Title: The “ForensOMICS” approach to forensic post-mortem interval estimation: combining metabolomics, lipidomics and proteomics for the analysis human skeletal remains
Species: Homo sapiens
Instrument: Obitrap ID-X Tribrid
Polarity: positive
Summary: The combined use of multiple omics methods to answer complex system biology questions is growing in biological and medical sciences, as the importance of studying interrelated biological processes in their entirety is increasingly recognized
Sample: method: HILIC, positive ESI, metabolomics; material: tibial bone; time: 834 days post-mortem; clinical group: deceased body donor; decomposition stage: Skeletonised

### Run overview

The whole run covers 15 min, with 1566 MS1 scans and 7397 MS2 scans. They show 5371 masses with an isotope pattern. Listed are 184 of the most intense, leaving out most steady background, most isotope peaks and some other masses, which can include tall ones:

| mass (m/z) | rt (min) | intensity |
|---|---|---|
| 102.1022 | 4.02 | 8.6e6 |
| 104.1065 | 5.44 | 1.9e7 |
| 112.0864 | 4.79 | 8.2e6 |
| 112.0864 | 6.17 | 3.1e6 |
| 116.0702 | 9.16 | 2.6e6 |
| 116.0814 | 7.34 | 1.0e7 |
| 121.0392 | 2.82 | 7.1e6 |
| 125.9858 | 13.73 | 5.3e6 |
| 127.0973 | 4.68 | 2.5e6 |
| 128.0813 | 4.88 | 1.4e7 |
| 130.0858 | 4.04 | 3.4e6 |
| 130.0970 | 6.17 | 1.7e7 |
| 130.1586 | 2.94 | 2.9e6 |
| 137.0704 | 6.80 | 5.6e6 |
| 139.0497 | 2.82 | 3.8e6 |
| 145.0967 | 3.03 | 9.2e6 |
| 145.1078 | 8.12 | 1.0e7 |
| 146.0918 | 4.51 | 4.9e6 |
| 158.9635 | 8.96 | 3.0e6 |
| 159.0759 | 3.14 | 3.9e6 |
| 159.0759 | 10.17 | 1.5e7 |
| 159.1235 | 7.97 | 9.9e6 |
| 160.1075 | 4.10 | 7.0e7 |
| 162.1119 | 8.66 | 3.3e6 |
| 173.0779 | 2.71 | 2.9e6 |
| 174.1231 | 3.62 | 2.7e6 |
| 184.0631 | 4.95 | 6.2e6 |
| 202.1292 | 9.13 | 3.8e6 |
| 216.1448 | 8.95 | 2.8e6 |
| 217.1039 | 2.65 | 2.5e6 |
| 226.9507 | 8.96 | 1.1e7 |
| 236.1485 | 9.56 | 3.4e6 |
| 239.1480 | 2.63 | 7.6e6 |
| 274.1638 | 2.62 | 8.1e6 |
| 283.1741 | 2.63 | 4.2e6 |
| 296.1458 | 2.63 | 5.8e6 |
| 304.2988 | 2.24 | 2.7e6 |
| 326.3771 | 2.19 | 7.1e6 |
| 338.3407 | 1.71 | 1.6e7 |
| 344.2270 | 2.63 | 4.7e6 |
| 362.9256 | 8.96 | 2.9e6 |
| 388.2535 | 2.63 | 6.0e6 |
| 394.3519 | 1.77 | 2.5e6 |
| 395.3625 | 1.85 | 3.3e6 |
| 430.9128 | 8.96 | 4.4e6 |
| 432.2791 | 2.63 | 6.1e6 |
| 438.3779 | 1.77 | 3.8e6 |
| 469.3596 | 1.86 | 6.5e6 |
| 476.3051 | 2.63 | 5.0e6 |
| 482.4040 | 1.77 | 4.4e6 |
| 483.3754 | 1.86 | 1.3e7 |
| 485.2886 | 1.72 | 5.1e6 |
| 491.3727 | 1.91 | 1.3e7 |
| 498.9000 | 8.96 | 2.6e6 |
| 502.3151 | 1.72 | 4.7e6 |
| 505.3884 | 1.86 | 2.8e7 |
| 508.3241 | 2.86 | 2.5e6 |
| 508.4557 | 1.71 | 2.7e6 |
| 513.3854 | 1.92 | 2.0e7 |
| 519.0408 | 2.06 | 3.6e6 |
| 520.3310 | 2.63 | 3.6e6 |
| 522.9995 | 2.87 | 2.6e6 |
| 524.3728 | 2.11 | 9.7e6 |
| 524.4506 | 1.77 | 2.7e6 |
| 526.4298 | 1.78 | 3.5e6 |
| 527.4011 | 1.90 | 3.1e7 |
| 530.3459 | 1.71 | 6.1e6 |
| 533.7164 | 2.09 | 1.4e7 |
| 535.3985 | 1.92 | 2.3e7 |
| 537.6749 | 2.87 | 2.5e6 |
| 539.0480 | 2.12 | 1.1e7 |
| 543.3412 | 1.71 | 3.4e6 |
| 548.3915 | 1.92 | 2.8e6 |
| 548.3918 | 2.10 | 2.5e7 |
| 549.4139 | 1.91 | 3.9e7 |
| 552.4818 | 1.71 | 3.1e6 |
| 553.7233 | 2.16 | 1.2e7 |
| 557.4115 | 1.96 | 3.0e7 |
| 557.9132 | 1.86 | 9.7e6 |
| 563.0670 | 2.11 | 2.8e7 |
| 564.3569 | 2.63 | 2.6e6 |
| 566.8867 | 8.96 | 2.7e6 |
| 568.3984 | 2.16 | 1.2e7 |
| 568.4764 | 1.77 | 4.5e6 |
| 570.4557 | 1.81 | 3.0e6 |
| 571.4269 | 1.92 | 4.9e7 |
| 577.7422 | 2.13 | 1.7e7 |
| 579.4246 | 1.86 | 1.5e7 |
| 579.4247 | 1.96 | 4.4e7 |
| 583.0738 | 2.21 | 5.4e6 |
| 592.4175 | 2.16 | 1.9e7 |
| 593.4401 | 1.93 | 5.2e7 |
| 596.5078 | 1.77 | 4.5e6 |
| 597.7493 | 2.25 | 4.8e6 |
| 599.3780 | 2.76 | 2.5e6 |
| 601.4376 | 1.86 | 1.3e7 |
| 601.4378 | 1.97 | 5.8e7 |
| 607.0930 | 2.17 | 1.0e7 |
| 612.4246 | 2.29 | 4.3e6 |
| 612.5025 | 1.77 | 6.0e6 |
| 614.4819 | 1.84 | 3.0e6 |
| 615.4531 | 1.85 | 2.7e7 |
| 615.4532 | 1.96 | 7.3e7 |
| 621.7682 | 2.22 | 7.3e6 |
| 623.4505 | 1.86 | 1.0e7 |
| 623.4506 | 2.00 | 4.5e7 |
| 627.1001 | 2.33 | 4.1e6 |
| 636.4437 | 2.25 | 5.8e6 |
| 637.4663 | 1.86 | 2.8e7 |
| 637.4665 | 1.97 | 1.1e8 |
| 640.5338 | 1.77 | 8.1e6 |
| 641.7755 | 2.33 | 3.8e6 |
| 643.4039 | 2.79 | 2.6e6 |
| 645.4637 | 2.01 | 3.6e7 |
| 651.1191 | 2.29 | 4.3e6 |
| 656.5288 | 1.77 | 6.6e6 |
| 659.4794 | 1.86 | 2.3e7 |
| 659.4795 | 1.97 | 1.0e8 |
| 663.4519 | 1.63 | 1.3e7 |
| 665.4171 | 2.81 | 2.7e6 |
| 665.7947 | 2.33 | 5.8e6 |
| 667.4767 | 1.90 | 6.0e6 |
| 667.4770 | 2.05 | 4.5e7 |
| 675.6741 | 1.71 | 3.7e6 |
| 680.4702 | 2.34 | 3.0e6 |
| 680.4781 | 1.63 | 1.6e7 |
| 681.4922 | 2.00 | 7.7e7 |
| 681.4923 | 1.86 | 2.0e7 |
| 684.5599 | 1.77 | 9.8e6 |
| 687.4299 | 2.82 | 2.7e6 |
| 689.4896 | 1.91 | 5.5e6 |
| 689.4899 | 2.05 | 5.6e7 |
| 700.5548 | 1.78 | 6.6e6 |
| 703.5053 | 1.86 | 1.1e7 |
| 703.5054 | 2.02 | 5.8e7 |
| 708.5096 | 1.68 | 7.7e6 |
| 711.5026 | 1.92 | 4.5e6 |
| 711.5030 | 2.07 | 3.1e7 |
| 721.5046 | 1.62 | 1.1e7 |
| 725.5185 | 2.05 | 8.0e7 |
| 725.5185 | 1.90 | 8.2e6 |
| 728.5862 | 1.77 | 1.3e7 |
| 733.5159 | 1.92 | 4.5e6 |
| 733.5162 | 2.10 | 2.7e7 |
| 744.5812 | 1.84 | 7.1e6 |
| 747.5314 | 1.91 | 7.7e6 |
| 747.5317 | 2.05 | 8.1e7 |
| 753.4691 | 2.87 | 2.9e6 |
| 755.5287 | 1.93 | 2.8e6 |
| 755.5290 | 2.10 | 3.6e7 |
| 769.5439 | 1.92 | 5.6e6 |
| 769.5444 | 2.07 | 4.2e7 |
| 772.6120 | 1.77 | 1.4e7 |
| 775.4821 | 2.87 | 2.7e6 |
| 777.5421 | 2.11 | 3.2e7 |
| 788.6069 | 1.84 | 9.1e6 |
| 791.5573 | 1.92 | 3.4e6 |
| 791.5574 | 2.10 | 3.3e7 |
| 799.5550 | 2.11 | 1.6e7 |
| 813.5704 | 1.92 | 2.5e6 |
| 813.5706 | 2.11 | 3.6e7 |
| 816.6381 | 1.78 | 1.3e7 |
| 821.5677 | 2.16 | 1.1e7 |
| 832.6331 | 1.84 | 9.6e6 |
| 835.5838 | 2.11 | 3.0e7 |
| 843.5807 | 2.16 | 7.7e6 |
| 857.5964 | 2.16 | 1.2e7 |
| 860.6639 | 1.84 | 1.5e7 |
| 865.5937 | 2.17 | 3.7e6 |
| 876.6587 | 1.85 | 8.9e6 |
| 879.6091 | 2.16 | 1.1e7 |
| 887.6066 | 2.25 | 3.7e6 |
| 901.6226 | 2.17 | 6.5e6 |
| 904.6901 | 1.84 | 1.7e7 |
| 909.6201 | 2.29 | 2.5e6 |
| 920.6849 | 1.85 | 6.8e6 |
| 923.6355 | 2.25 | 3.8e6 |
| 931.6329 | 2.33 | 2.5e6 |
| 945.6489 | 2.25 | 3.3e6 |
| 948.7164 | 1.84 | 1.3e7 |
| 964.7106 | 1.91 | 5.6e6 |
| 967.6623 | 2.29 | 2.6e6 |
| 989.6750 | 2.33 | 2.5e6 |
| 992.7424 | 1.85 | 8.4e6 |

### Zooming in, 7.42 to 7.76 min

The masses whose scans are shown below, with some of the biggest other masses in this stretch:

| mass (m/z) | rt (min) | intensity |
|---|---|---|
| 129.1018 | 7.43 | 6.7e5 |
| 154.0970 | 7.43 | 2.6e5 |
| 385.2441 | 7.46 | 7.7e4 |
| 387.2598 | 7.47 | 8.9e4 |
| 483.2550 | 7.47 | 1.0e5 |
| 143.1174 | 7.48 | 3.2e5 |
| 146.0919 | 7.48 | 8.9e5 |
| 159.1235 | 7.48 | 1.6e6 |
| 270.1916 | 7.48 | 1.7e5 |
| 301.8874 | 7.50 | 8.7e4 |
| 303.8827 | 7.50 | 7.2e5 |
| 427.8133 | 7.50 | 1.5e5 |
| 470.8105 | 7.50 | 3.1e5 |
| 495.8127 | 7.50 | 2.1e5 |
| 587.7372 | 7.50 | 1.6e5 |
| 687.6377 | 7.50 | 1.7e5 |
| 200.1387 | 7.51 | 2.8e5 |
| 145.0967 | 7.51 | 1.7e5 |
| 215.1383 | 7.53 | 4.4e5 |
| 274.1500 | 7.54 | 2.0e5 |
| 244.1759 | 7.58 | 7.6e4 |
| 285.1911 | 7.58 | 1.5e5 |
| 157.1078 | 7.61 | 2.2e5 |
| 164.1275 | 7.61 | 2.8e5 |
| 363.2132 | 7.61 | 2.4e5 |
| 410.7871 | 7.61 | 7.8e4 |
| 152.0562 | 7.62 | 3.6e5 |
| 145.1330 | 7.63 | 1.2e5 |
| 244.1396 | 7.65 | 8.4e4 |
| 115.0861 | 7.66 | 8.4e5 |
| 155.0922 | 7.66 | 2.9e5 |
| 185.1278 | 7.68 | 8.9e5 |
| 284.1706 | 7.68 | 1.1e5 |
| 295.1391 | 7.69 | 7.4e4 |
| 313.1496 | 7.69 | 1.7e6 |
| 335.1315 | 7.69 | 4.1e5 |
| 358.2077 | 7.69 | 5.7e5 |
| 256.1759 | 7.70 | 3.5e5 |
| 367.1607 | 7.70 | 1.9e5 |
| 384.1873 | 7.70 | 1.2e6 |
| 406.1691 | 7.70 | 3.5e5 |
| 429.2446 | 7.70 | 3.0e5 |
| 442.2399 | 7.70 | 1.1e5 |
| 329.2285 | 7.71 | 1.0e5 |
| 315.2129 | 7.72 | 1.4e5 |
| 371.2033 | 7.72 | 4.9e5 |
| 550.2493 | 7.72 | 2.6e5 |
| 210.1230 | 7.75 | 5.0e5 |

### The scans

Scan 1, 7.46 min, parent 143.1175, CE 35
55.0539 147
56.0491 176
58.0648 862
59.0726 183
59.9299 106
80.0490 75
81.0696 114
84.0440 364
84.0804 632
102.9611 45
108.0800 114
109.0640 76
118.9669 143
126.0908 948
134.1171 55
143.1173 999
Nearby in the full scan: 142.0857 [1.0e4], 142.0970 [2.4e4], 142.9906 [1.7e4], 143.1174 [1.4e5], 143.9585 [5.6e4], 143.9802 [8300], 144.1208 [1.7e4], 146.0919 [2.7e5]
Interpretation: The ion is C7H15N2O+.
Annotated peaks:
  143.1173 = C7H15N2O+ precursor
  126.0908 = C7H12NO+ (NH3 lost)
  108.0800 = C7H10N+ (H2O + NH3 lost)
  84.0804 = C5H10N+ (C2H5NO lost)
  84.0440 = C4H6NO+ (C3H9N lost)
  81.0696 = C6H9+ (CH6N2O lost)
  80.0490 = C5H6N+
  58.0648 = C3H8N+ (C4H7NO lost)
  56.0491 = C3H6N+ (C4H9NO lost)
  55.0539 = C4H7+ (C3H8N2O lost)

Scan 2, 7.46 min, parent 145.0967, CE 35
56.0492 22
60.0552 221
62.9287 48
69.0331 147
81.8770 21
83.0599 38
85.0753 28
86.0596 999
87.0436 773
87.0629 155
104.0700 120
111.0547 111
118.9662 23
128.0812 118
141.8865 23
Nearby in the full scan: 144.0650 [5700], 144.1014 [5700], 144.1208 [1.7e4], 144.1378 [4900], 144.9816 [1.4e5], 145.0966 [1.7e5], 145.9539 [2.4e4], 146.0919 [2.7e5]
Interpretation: Likely formula C6H12N2O2 ([M+H]+, ion C6H13N2O2+). Likely class: Carboxylic acids and derivatives.
Chance of each structure for C6H12N2O2 [M+H]+:
  CC(N)=NCCCC(=O)O (in silico): 22%
  other: 78%
Annotated peaks:
  111.0547 = C5H7N2O+
  104.0700 = C4H10NO2+ (C2H3N lost)
  87.0436 = C4H7O2+ (C2H6N2 lost)
  86.0596 = C4H8NO+ (C2H5NO lost)
  69.0331 = C4H5O+ (C2H8N2O lost)

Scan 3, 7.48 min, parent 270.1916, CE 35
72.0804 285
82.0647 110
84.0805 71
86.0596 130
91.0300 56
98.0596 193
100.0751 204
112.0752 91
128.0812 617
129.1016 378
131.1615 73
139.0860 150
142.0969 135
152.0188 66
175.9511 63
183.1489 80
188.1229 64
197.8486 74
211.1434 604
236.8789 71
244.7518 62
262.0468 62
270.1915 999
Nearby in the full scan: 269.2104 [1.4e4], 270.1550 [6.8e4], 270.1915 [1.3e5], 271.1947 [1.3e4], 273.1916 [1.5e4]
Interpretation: Likely formula C12H23N5O2 ([M+H]+, ion C12H24N5O2+). Likely class: Carboxylic acids and derivatives.
Chance of each structure for C12H23N5O2 [M+H]+:
  NC(N)=NCCCCC(=O)NCC(=O)N1CCCC1 (in silico): 13%
  other: 87%
Annotated peaks:
  270.1915 = C12H24N5O2+ precursor
  211.1434 = C11H19N2O2+ (CH5N3 lost)
  183.1489 = C10H19N2O+ (C2H5N3O lost)
  142.0969 = C6H12N3O+ (C6H12N2O lost)
  139.0860 = C7H11N2O+ (C5H13N3O lost)
  129.1016 = C6H13N2O+ (C6H11N3O lost)
  128.0812 = C5H10N3O+ (C7H14N2O lost)
  112.0752 = C6H10NO+ (C6H14N4O lost)
  100.0751 = C5H10NO+ (C7H14N4O lost)
  98.0596 = C5H8NO+ (C7H16N4O lost)
  86.0596 = C4H8NO+ (C8H16N4O lost)
  84.0805 = C5H10N+ (C7H14N4O2 lost)
  82.0647 = C5H8N+ (C7H16N4O2 lost)
  72.0804 = C4H10N+ (C8H14N4O2 lost)

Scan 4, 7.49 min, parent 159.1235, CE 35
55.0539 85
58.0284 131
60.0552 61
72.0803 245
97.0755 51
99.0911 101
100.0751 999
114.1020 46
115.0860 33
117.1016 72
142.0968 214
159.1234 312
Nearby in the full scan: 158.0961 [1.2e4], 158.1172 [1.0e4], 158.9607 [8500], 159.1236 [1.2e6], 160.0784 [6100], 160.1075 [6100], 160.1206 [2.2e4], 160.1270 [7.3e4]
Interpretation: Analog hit: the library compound | CCCCC(=O)NCCCCN=C(N)N | [M+H]+ | delta -56.0626 | -C4H8. Likely C6H14N4O, observed as [M+H]+. The formula is firmer than the structure.
Annotated peaks:
  159.1234 = C6H15N4O+ precursor
  142.0968 = C6H12N3O+ (NH3 lost)
  117.1016 = C5H13N2O+ (CH2N2 lost)
  115.0860 = C5H11N2O+ (CH4N2 lost)
  114.1020 = C5H12N3+ (CH3NO lost)
  100.0751 = C5H10NO+ (CH5N3 lost)
  99.0911 = C5H11N2+ (CH4N2O lost)
  97.0755 = C5H9N2+ (CH6N2O lost)
  72.0803 = C4H10N+ (C2H5N3O lost)
  58.0284 = C2H4NO+ (C4H11N3 lost)

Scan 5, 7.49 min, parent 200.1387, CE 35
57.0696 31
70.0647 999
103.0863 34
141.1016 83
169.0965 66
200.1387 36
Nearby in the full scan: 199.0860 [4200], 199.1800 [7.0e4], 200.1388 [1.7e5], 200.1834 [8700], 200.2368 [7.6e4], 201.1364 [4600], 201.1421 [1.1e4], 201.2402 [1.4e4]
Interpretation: Likely formula C9H17N3O2 ([M+H]+, ion C9H18N3O2+). Likely class: Carboxylic acids and derivatives.
Chance of each structure for C9H17N3O2 [M+H]+:
  CNC(=O)C(C)NC(=O)C1CCCN1 (in silico): 20%
  other: 80%
Annotated peaks:
  200.1387 = C9H18N3O2+ precursor
  169.0965 = C8H13N2O2+ (CH5N lost)
  141.1016 = C7H13N2O+ (C2H5NO lost)
  70.0647 = C4H8N+ (C5H10N2O2 lost)

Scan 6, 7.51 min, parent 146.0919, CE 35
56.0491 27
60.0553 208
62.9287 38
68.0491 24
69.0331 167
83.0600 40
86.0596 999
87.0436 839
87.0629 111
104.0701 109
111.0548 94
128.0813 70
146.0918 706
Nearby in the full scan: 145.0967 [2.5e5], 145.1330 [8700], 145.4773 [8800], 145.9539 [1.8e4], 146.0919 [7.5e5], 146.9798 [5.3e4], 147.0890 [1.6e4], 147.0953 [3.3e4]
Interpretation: Likely formula C5H11N3O2 ([M+H]+, ion C5H12N3O2+).
Chance of each structure for C5H11N3O2 [M+H]+:
  4-guanidinobutanoic acid, NC(N)=NCCCC(=O)O: 40%
  4-(hydrazinylmethylideneamino)butanoic acid, NN=CNCCCC(=O)O: 9%
  other: 51%
Annotated peaks:
  146.0918 = C5H12N3O2+ precursor
  128.0813 = C5H10N3O+ (H2O lost)
  111.0548 = C5H7N2O+ (H2O + NH3 lost)
  104.0701 = C4H10NO2+ (CH2N2 lost)
  87.0436 = C4H7O2+ (CH5N3 lost)
  86.0596 = C4H8NO+ (CH4N2O lost)
  83.0600 = C4H7N2+ (CH5NO2 lost)
  69.0331 = C4H5O+ (CH7N3O lost)

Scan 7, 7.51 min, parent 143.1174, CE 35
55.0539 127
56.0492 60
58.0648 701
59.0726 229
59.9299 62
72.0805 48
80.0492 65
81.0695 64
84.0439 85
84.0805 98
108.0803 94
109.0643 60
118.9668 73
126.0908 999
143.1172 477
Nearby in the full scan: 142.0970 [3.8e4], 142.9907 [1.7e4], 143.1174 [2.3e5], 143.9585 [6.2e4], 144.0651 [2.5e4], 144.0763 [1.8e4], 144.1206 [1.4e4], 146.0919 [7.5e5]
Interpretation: The ion is C7H15N2O+.
Annotated peaks:
  143.1172 = C7H15N2O+ precursor
  126.0908 = C7H12NO+ (NH3 lost)
  108.0803 = C7H10N+ (H2O + NH3 lost)
  84.0805 = C5H10N+ (C2H5NO lost)
  84.0439 = C4H6NO+ (C3H9N lost)
  81.0695 = C6H9+ (CH6N2O lost)
  80.0492 = C5H6N+
  72.0805 = C4H10N+ (C3H5NO lost)
  58.0648 = C3H8N+ (C4H7NO lost)
  56.0492 = C3H6N+ (C4H9NO lost)
  55.0539 = C4H7+ (C3H8N2O lost)

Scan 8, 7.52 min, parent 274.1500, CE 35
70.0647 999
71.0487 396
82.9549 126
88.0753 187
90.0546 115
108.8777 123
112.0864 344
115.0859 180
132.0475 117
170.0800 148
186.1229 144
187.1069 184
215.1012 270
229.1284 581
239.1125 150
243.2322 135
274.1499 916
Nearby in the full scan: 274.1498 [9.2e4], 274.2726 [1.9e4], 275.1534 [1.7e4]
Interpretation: Likely formula C10H19N5O4 ([M+H]+, ion C10H20N5O4+). Likely class: Carboxylic acids and derivatives.
Annotated peaks:
  274.1499 = C10H20N5O4+ precursor
  239.1125 = C10H15N4O3+ (H2O + NH3 lost)
  229.1284 = C9H17N4O3+ (CH3NO lost)
  215.1012 = C9H15N2O4+ (CH5N3 lost)
  187.1069 = C8H15N2O3+ (C2H5N3O lost)
  186.1229 = C8H16N3O2+ (C2H4N2O2 lost)
  170.0800 = C8H12NO3+ (C2H8N4O lost)
  115.0859 = C5H11N2O+ (C5H9N3O3 lost)
  112.0864 = C5H10N3+ (C5H10N2O4 lost)
  90.0546 = C3H8NO2+ (C7H12N4O2 lost)
  88.0753 = C4H10NO+ (C6H10N4O3 lost)
  71.0487 = C4H7O+
  70.0647 = C4H8N+

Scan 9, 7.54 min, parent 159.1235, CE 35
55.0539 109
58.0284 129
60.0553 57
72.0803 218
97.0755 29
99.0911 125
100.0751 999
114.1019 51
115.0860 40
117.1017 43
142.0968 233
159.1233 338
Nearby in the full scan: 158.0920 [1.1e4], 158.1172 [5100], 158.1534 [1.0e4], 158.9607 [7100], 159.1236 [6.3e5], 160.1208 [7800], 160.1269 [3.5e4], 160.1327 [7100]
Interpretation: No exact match. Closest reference: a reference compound, CCCCC(=O)NCCCCN=C(N)N ([M+H]+ 215.1866), shifted by -56.0626 (-C4H8). So [M+H]+ of C6H14N4O. The scaffold is a hypothesis.
Annotated peaks:
  159.1233 = C6H15N4O+ precursor
  142.0968 = C6H12N3O+ (NH3 lost)
  117.1017 = C5H13N2O+ (CH2N2 lost)
  115.0860 = C5H11N2O+ (CH4N2 lost)
  114.1019 = C5H12N3+ (CH3NO lost)
  100.0751 = C5H10NO+ (CH5N3 lost)
  99.0911 = C5H11N2+ (CH4N2O lost)
  97.0755 = C5H9N2+ (CH6N2O lost)
  72.0803 = C4H10N+ (C2H5N3O lost)
  58.0284 = C2H4NO+ (C4H11N3 lost)

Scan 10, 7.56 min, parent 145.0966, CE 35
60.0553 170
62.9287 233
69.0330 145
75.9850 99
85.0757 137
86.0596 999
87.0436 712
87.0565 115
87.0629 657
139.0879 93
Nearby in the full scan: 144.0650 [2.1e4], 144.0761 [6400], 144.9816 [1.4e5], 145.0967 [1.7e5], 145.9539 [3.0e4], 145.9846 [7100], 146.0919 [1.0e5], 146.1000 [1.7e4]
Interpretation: Likely formula C6H12N2O2 ([M+H]+, ion C6H13N2O2+). Likely class: Carboxylic acids and derivatives.
Chance of each structure for C6H12N2O2 [M+H]+:
  CC(N)=NCCCC(=O)O (in silico): 22%
  other: 78%
Annotated peaks:
  87.0436 = C4H7O2+ (C2H6N2 lost)
  86.0596 = C4H8NO+ (C2H5NO lost)
  85.0757 = C4H9N2+ (C2H4O2 lost)
  69.0330 = C4H5O+ (C2H8N2O lost)

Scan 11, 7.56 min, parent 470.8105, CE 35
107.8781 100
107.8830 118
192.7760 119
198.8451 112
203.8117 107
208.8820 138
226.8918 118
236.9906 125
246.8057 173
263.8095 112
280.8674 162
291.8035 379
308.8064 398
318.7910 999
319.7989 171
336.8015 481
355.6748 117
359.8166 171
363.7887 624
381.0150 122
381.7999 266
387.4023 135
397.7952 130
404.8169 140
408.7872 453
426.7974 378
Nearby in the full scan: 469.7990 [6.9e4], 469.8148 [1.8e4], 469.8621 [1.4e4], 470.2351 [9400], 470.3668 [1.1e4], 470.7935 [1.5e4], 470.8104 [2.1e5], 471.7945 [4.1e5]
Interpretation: Likely inorganic or metal-containing ion.

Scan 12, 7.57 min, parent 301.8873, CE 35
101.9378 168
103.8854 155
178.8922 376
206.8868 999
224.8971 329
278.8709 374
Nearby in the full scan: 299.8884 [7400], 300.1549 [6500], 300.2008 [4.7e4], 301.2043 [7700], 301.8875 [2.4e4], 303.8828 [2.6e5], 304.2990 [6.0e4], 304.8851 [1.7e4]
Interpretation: Likely inorganic or metal-containing ion.

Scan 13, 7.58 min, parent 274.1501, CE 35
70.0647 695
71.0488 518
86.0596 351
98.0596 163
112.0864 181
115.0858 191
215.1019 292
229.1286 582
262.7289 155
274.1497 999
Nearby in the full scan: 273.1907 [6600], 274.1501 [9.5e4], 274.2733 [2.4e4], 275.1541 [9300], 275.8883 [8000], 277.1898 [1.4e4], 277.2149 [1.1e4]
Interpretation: Likely formula C10H19N5O4 ([M+H]+, ion C10H20N5O4+). Likely class: Carboxylic acids and derivatives.
Annotated peaks:
  274.1497 = C10H20N5O4+ precursor
  229.1286 = C9H17N4O3+ (CH3NO lost)
  215.1019 = C9H15N2O4+ (CH5N3 lost)
  115.0858 = C5H11N2O+ (C5H9N3O3 lost)
  112.0864 = C5H10N3+ (C5H10N2O4 lost)
  98.0596 = C5H8NO+ (C5H12N4O3 lost)
  86.0596 = C4H8NO+ (C6H12N4O3 lost)
  71.0488 = C4H7O+
  70.0647 = C4H8N+

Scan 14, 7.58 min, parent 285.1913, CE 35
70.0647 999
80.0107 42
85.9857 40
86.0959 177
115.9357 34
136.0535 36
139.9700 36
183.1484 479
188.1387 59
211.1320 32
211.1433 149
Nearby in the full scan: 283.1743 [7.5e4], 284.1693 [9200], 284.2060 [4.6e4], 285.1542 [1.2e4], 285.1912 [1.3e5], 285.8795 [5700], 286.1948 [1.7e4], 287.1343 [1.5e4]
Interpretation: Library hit: Melanostatin; C13H24N4O3; [M+H]+; CC(C)CC(NC(=O)C1CCCN1)C(=O)NCC(N)=O. Isomers are not excluded.
Annotated peaks:
  211.1433 = C11H19N2O2+ (C2H6N2O lost)
  188.1387 = C8H18N3O2+ (C5H7NO lost)
  183.1484 = C10H19N2O+ (C3H6N2O2 lost)
  86.0959 = C5H12N+ (C8H13N3O3 lost)
  70.0647 = C4H8N+

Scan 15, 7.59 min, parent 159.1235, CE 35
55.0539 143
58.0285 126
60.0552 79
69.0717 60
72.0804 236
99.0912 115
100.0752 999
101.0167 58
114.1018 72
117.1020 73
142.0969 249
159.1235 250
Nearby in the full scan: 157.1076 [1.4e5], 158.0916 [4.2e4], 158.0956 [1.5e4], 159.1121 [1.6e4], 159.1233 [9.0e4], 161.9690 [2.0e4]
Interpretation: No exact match. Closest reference: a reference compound, CCCCC(=O)NCCCCN=C(N)N ([M+H]+ 215.1866), shifted by -56.0626 (-C4H8). Likely C6H14N4O, observed as [M+H]+. The link is tentative.
Annotated peaks:
  159.1235 = C6H15N4O+ precursor
  142.0969 = C6H12N3O+ (NH3 lost)
  117.1020 = C5H13N2O+ (CH2N2 lost)
  114.1018 = C5H12N3+ (CH3NO lost)
  100.0752 = C5H10NO+ (CH5N3 lost)
  99.0912 = C5H11N2+ (CH4N2O lost)
  72.0804 = C4H10N+ (C2H5N3O lost)
  58.0285 = C2H4NO+ (C4H11N3 lost)

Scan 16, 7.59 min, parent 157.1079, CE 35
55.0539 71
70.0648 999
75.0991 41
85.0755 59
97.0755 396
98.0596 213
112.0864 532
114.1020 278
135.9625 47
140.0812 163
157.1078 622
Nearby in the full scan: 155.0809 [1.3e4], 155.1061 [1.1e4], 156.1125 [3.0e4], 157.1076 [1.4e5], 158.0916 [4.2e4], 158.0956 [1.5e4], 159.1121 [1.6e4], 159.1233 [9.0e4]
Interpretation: The ion is C6H13N4O+. Likely class: Carboxylic acids and derivatives.
Annotated peaks:
  157.1078 = C6H13N4O+ precursor
  140.0812 = C6H10N3O+ (NH3 lost)
  114.1020 = C5H12N3+ (HNCO lost)
  112.0864 = C5H10N3+ (CH3NO lost)
  98.0596 = C5H8NO+ (CH5N3 lost)
  97.0755 = C5H9N2+ (CH4N2O lost)
  85.0755 = C4H9N2+ (C2H4N2O lost)
  70.0648 = C4H8N+ (C2H5N3O lost)
  55.0539 = C4H7+ (C2H6N4O lost)

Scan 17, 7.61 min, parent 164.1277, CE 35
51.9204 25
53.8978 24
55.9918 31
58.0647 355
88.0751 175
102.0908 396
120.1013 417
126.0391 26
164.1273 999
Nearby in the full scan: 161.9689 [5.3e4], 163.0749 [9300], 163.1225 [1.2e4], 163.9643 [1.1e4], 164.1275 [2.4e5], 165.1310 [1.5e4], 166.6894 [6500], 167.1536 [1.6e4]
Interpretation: Likely tris(2-hydroxyethyl)-methylazanium, C[N+](CCO)(CCO)CCO (C7H18NO3, [M]+). Likely class: Organonitrogen compounds.
Chance of each structure for C7H18NO3 [M]+:
  tris(2-hydroxyethyl)-methylazanium, C[N+](CCO)(CCO)CCO: 75%
  other: 25%
Annotated peaks:
  164.1273 = C7H18NO3+ precursor
  120.1013 = C5H14NO2+ (C2H4O lost)
  102.0908 = C5H12NO+ (C2H6O2 lost)
  88.0751 = C4H10NO+ (C3H8O2 lost)
  58.0647 = C3H8N+ (C4H10O3 lost)

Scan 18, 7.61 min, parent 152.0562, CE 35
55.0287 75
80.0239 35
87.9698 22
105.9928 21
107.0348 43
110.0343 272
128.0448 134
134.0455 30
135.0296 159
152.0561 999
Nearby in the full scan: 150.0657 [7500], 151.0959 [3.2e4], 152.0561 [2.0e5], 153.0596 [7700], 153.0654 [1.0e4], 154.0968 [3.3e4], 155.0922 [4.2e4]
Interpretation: The ion is C5H6N5O+. Likely class: Imidazopyrimidines.
Annotated peaks:
  152.0561 = C5H6N5O+ precursor
  135.0296 = C5H3N4O+ (NH3 lost)
  134.0455 = C5H4N5+ (H2O lost)
  110.0343 = C4H4N3O+ (CH2N2 lost)
  107.0348 = C4H3N4+ (CH3NO lost)
  80.0239 = C3H2N3+ (C2H4N2O lost)
  55.0287 = C2H3N2+ (C3H3N3O lost)

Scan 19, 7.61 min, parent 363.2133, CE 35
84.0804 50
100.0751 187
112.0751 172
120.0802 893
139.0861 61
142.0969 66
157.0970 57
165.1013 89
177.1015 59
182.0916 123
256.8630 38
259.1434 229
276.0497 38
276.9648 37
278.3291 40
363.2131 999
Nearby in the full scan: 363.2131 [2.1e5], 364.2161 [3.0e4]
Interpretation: Likely formula C17H26N6O3 ([M+H]+, ion C17H27N6O3+).
Chance of each structure for C17H26N6O3 [M+H]+:
  NC(=O)C(Cc1ccccc1)NC(=O)CNC(=O)CCCCN=C(N)N (in silico): 20%
  other: 80%
Annotated peaks:
  363.2131 = C17H27N6O3+ precursor
  259.1434 = C15H19N2O2+ (C2H8N4O lost)
  182.0916 = C8H12N3O2+ (C9H15N3O lost)
  177.1015 = C10H13N2O+ (C7H14N4O2 lost)
  165.1013 = C9H13N2O+ (C8H14N4O2 lost)
  157.0970 = C7H13N2O2+
  142.0969 = C6H12N3O+
  139.0861 = C7H11N2O+
  120.0802 = C8H10N+
  112.0751 = C6H10NO+
  100.0751 = C5H10NO+
  84.0804 = C5H10N+

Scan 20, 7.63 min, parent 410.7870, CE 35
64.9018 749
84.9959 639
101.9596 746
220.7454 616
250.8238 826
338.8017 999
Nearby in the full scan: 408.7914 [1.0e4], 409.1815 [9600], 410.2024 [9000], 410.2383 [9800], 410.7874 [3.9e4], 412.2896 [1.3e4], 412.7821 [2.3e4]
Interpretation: Likely inorganic or metal-containing ion.

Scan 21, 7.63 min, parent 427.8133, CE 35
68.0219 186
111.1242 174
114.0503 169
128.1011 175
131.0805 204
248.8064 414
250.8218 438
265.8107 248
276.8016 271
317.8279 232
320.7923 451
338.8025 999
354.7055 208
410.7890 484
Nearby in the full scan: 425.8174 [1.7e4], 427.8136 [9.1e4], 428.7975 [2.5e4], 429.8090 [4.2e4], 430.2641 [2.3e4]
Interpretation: Likely inorganic or metal-containing ion.

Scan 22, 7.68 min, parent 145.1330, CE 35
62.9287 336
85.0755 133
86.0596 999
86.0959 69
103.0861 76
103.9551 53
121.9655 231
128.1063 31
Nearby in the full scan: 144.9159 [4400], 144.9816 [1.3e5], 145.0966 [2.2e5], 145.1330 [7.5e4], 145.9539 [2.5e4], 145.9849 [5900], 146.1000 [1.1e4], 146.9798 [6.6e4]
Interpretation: Likely formula C7H16N2O ([M+H]+, ion C7H17N2O+).
Annotated peaks:
  103.0861 = C4H11N2O+ (C3H6 lost)
  86.0959 = C5H12N+ (C2H5NO lost)
  86.0596 = C4H8NO+ (C3H9N lost)
  85.0755 = C4H9N2+ (C3H8O lost)

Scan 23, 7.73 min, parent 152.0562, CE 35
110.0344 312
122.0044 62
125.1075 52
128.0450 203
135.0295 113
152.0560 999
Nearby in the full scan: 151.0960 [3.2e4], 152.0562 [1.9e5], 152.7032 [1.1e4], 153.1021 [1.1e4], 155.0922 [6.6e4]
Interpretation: The ion is C5H6N5O+.
Annotated peaks:
  152.0560 = C5H6N5O+ precursor
  135.0295 = C5H3N4O+ (NH3 lost)
  110.0344 = C4H4N3O+ (CH2N2 lost)

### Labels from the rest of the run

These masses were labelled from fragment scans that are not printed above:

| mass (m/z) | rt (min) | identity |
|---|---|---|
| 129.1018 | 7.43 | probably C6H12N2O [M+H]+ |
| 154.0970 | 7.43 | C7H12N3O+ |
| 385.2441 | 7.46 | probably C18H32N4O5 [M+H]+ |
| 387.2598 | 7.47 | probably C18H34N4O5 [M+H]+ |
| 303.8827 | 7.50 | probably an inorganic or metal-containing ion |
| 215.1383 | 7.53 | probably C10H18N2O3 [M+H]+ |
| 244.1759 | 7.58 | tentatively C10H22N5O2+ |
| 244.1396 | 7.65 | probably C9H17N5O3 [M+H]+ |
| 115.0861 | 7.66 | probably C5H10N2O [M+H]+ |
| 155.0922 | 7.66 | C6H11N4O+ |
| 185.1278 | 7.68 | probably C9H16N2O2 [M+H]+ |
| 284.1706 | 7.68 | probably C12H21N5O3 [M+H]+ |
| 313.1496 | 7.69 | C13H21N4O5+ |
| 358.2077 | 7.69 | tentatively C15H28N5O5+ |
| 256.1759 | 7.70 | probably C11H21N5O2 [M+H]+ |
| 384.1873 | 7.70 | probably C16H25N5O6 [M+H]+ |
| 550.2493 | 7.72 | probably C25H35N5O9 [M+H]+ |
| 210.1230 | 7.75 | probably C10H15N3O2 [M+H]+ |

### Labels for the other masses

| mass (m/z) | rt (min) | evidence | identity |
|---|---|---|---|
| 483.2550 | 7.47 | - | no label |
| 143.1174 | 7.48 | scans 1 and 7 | C7H15N2O+ |
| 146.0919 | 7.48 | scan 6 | probably C5H11N3O2 [M+H]+ |
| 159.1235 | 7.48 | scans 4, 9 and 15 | probably C6H14N4O [M+H]+ |
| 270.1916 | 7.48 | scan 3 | probably C12H23N5O2 [M+H]+ |
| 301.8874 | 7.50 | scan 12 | probably an inorganic or metal-containing ion |
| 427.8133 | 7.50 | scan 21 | probably an inorganic or metal-containing ion |
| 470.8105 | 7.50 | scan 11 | probably an inorganic or metal-containing ion |
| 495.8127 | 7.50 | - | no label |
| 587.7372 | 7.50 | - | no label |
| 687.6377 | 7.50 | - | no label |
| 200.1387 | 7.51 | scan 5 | probably C9H17N3O2 [M+H]+ |
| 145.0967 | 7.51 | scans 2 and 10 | probably C6H12N2O2 [M+H]+ |
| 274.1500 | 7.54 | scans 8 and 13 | probably C10H19N5O4 [M+H]+ |
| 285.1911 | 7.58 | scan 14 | putatively Melanostatin or an isomer, C13H24N4O3 [M+H]+ |
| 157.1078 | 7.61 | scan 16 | C6H13N4O+ |
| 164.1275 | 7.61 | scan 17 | likely tris(2-hydroxyethyl)-methylazanium, C7H18NO3 [M]+, usually a lab contaminant |
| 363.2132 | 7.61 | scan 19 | probably C17H26N6O3 [M+H]+ |
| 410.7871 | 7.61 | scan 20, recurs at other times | probably an inorganic or metal-containing ion (perhaps background, or a peak's tail) |
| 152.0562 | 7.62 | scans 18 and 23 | C5H6N5O+ |
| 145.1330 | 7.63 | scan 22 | probably C7H16N2O [M+H]+ |
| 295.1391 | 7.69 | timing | probably [M+H-H2O]+ of the molecule that gives 313.1496 (C13H20N4O5) |
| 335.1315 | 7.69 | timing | probably [M+Na]+ of the molecule that gives 313.1496 (C13H20N4O5) |
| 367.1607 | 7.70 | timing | probably [M+H-NH3]+ of the molecule that gives 384.1873 (C16H25N5O6) |
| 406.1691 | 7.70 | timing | probably [M+Na]+ of the molecule that gives 384.1873 (C16H25N5O6) |
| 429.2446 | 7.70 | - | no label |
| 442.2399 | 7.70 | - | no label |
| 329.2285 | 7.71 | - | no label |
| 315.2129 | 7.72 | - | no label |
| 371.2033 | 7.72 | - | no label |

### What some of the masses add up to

- At 7.69 min, 3 masses probably come from one molecule, C13H20N4O5: 313.1496 [M+H]+, 335.1315 [M+Na]+ and 295.1391 [M+H-H2O]+.
- At 7.70 min, 3 masses probably come from one molecule, C16H25N5O6: 384.1873 [M+H]+, 406.1691 [M+Na]+ and 367.1607 [M+H-NH3]+.